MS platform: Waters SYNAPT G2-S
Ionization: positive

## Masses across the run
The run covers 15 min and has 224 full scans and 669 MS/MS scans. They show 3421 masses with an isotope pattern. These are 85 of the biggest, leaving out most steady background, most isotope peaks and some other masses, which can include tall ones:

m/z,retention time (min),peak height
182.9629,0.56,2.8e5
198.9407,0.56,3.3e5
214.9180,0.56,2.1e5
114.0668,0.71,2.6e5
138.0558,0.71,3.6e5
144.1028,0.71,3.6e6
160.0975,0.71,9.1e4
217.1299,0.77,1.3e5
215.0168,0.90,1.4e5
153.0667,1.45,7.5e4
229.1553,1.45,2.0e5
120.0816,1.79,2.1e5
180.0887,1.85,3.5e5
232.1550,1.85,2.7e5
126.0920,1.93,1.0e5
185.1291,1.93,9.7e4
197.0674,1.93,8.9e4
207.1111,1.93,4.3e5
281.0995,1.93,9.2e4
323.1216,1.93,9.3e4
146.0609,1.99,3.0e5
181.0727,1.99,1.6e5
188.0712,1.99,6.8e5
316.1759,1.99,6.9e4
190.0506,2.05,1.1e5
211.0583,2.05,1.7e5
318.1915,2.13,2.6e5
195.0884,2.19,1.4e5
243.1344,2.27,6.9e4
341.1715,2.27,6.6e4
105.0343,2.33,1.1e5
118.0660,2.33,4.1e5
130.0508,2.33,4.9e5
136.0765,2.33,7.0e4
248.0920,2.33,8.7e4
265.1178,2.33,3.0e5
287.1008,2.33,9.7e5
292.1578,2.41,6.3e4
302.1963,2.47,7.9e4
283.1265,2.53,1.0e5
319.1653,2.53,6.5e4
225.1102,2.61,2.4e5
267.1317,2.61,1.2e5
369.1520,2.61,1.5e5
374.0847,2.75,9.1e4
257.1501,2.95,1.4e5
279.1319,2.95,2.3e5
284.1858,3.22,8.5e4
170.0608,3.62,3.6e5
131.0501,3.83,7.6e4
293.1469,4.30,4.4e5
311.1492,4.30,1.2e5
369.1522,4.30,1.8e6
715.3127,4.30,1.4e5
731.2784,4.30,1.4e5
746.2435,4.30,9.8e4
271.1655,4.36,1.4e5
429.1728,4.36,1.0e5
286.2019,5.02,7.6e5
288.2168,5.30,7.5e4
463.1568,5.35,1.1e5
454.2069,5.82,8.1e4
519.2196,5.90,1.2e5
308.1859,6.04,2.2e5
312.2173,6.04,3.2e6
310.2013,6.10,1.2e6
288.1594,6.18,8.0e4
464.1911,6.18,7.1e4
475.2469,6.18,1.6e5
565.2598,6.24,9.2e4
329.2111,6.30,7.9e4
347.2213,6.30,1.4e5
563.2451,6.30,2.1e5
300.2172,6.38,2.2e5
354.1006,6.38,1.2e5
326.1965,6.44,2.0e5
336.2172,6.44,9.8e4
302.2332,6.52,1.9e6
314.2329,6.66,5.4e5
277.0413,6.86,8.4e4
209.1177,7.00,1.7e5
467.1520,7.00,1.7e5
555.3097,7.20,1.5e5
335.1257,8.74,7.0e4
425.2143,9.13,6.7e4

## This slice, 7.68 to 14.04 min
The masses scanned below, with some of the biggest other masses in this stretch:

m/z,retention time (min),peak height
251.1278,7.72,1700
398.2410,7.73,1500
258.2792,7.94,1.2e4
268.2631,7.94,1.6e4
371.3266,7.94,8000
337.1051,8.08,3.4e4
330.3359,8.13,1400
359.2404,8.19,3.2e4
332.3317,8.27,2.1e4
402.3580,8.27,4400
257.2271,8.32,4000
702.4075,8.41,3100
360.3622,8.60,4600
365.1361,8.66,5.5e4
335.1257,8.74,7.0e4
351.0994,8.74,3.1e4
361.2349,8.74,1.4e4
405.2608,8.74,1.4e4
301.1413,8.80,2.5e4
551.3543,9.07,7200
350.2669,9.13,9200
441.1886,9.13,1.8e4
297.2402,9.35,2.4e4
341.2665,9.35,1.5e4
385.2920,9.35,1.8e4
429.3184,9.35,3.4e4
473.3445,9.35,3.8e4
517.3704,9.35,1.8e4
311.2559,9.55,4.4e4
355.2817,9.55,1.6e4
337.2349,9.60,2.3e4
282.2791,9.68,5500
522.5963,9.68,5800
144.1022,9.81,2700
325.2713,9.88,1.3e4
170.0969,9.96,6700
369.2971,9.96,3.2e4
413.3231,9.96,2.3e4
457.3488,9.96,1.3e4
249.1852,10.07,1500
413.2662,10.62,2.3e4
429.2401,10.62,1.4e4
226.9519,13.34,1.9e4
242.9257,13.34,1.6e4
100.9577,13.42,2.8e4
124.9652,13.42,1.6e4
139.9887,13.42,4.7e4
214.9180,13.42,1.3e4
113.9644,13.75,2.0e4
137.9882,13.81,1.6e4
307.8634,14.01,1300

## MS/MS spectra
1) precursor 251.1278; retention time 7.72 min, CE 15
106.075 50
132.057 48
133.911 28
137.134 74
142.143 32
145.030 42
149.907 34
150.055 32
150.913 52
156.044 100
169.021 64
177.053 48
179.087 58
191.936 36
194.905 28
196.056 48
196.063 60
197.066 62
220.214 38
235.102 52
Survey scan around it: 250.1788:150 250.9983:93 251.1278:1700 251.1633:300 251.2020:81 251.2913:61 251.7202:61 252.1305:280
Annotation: Best ion formula, uncertain: C14H19O4+. A better scan would help confirm this. Much of the strong signal is not assigned to this ion. The spectrum may be mixed.

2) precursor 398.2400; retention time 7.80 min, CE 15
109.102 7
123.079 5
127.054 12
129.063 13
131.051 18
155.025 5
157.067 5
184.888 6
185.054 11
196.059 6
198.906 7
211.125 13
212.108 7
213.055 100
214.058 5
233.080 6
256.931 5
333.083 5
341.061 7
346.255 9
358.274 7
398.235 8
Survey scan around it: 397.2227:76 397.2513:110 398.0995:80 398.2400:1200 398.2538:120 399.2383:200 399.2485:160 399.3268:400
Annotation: Tentatively CC(C)(C)C(=O)Nc1cc(NC(=O)C(C)(C)C)cc(NC(=O)C(C)(C)C)c1 (C21H33N3O3, [M+Na]+). Another ion of the same compound would help confirm this. Estimated probability 0.62.
Assigned peaks: 213.055 = C13H9O3+; 212.108 = C14H14NO+; 131.051 = C9H7O+; 129.063 = C3H10N2NaO2+; 127.054 = C10H7+; 123.079 = C6H12NaO+; 109.102 = C8H13+

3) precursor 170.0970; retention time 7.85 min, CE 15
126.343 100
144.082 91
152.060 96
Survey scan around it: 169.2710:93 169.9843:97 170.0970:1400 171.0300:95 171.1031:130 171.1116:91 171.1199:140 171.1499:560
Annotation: Best ion formula, uncertain: C12H12N+. A better scan would help confirm this. Much of the strong signal is not assigned to this ion. The spectrum may be mixed.

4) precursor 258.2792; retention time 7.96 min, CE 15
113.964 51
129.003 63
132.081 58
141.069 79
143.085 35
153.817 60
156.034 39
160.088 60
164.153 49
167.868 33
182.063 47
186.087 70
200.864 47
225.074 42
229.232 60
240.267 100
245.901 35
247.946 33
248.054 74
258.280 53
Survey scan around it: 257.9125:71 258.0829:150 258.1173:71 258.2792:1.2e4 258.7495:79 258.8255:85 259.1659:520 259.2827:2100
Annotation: Best ion formula, uncertain: C16H36NO+. Much of the strong signal is not assigned to this ion.

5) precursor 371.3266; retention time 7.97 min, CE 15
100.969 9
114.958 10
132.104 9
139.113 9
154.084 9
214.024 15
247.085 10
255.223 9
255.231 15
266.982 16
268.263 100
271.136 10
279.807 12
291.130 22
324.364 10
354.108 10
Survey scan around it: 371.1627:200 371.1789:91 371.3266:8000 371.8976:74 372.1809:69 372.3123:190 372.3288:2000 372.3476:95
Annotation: Best ion formula, uncertain: C21H43N2O3+. Estimated probability 0.64.
Assigned peaks: 268.263 = C17H34NO+; 255.231 = C16H31O2+; 139.113 = C9H15O+

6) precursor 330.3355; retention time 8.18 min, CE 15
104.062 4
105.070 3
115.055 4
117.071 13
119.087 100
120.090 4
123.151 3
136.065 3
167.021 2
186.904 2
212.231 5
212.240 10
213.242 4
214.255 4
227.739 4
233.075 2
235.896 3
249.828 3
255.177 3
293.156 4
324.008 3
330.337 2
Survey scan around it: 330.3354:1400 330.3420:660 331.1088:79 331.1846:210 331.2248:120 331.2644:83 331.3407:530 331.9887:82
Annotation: Best ion formula, uncertain: C20H44NO2+. A better scan would help confirm this. The spectrum may be mixed.

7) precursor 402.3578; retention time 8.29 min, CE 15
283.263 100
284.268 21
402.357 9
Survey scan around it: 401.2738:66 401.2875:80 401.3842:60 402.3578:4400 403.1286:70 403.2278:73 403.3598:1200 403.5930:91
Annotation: Likely 2-hexadecanoyloxyethyl-bis(2-hydroxyethyl)-methylazanium, CCCCCCCCCCCCCCCC(=O)OCC[N+](C)(CCO)CCO or a close isomer (C23H48NO4, [M]+). Estimated probability 0.70.
Assigned peaks: 402.357 = C23H48NO4+ precursor; 283.263 = C18H35O2+

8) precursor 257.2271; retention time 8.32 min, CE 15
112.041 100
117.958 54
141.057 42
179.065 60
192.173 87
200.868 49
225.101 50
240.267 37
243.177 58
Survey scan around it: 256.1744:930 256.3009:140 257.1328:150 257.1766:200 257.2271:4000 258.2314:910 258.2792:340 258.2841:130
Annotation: Best ion formula, uncertain: C19H29+. A better scan would help confirm this. Much of the strong signal is not assigned to this ion.

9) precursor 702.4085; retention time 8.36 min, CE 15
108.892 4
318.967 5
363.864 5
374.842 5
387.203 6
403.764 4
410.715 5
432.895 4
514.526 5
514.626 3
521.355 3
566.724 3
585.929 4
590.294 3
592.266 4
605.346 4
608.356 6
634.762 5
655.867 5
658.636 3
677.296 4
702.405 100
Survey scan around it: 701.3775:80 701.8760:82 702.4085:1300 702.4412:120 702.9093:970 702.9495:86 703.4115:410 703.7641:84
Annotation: Reads as multiply charged ion. Another ion of the same compound would help confirm this. Estimated probability 0.90. The spectrum may be mixed.

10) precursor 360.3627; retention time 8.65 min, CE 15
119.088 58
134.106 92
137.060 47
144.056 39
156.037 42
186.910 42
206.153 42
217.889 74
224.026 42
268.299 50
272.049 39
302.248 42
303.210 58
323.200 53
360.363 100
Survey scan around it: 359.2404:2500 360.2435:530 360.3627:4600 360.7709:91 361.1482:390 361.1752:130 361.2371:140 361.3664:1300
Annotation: Best ion formula, uncertain: C25H46N+. A better scan would help confirm this.

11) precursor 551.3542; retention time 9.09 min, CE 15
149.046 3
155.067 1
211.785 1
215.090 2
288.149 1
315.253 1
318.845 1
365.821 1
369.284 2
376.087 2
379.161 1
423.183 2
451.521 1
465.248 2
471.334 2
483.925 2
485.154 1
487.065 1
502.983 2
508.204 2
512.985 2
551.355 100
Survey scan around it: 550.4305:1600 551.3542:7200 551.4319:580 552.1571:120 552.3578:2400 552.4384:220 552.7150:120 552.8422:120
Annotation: Ion formula C29H52NaO8+; adduct and structure open. A better scan would help confirm this.

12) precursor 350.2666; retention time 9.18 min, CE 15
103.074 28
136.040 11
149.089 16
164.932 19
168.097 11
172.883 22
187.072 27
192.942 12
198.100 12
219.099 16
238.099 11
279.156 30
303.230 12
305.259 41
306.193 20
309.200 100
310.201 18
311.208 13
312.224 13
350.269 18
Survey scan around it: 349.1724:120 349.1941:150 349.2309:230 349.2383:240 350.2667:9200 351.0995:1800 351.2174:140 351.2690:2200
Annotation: Best ion formula, uncertain: C19H37NNaO3+. Another ion of the same compound would help confirm this. Much of the strong signal is not assigned to this ion.

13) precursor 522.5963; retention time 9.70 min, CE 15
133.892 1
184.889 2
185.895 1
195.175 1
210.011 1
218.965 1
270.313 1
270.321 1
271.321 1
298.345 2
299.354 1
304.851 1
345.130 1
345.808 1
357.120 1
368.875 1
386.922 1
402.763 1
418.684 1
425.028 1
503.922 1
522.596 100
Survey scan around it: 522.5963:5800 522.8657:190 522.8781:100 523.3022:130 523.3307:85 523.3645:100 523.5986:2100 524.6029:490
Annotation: Best ion formula, uncertain: C36H76N+.

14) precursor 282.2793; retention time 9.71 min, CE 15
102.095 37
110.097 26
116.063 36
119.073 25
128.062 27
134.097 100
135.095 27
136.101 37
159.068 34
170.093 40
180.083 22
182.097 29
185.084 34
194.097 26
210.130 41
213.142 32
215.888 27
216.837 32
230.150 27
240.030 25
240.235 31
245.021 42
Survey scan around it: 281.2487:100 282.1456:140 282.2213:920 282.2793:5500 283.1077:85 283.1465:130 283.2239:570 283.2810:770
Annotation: Best ion formula, uncertain: C18H36NO+. Much of the strong signal is not assigned to this ion.

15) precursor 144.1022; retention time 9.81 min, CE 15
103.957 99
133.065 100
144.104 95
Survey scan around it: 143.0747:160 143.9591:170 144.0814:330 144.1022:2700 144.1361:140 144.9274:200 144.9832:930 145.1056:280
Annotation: Best ion formula, uncertain: C7H14NO2+. A better scan would help confirm this. Much of the strong signal is not assigned to this ion.

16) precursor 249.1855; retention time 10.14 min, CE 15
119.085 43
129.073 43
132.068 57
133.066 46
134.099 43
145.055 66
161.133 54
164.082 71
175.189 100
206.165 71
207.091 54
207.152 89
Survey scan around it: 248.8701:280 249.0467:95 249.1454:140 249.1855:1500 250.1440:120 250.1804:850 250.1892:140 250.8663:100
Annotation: Best ion formula, uncertain: C16H25O2+. A better scan would help confirm this. Much of the strong signal is not assigned to this ion.

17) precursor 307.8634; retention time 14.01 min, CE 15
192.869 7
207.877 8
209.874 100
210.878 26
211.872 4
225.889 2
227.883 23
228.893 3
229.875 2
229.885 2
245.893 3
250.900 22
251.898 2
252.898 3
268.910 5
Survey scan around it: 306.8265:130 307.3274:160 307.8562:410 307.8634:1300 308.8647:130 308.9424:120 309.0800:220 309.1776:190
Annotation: Reads as inorganic or metal-containing ion. Estimated probability 0.80. The spectrum may be mixed.

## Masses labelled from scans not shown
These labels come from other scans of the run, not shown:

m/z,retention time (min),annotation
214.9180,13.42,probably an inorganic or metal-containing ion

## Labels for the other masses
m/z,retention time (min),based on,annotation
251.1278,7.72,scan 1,tentatively C14H19O4+ (the spectrum may be mixed)
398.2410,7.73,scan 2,"tentatively CC(C)(C)C(=O)Nc1cc(NC(=O)C(C)(C)C)cc(NC(=O)C(C)(C)C)c1, C21H33N3O3 [M+Na]+, usually a lab contaminant"
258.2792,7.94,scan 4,tentatively C16H36NO+ (the spectrum may be mixed)
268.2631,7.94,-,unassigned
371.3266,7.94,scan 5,tentatively C21H43N2O3+
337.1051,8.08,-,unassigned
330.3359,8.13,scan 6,tentatively C20H44NO2+ (the spectrum may be mixed)
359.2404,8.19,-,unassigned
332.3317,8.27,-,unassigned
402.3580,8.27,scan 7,"likely 2-hexadecanoyloxyethyl-bis(2-hydroxyethyl)-methylazanium or an isomer, C23H48NO4 [M]+, usually a lab contaminant"
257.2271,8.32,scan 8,tentatively C19H29+ (the spectrum may be mixed)
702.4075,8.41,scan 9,probably a multiply charged ion
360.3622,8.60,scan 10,tentatively C25H46N+
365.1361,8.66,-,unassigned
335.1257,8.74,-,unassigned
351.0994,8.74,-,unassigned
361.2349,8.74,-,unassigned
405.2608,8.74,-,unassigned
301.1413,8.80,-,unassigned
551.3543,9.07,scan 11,"probably C29H52NaO8+, in a PEG-type series, so probably a contaminant"
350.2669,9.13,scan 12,tentatively C19H37NNaO3+ (the spectrum may be mixed)
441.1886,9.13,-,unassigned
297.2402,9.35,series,"likely a PEG-type polymer or detergent, one of a series 44.026 Da apart in neutral mass"
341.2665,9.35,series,"likely a PEG-type polymer or detergent, one of a series 44.026 Da apart in neutral mass"
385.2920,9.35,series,"likely a PEG-type polymer or detergent, one of a series 44.026 Da apart in neutral mass"
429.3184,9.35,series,"likely a PEG-type polymer or detergent, one of a series 44.026 Da apart in neutral mass"
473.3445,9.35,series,"likely a PEG-type polymer or detergent, one of a series 44.026 Da apart in neutral mass"
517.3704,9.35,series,"likely a PEG-type polymer or detergent, one of a series 44.026 Da apart in neutral mass"
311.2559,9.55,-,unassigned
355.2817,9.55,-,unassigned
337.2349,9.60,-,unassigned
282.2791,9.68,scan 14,tentatively C18H36NO+ (the spectrum may be mixed)
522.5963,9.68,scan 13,tentatively C36H76N+
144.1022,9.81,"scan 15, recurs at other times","tentatively C7H14NO2+ (the spectrum may be mixed) (perhaps background, or a peak's tail)"
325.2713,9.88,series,"likely a PEG-type polymer or detergent, one of a series 44.026 Da apart in neutral mass"
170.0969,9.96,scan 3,tentatively C12H12N+ (the spectrum may be mixed)
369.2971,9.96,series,"likely a PEG-type polymer or detergent, one of a series 44.026 Da apart in neutral mass"
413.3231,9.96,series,"likely a PEG-type polymer or detergent, one of a series 44.026 Da apart in neutral mass"
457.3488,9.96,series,"likely a PEG-type polymer or detergent, one of a series 44.026 Da apart in neutral mass"
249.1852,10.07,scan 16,tentatively C16H25O2+ (the spectrum may be mixed)
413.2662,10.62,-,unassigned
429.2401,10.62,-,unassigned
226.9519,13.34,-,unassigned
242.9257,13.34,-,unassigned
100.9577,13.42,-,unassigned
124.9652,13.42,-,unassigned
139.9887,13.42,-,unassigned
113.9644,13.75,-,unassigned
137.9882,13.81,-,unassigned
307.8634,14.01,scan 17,probably an inorganic or metal-containing ion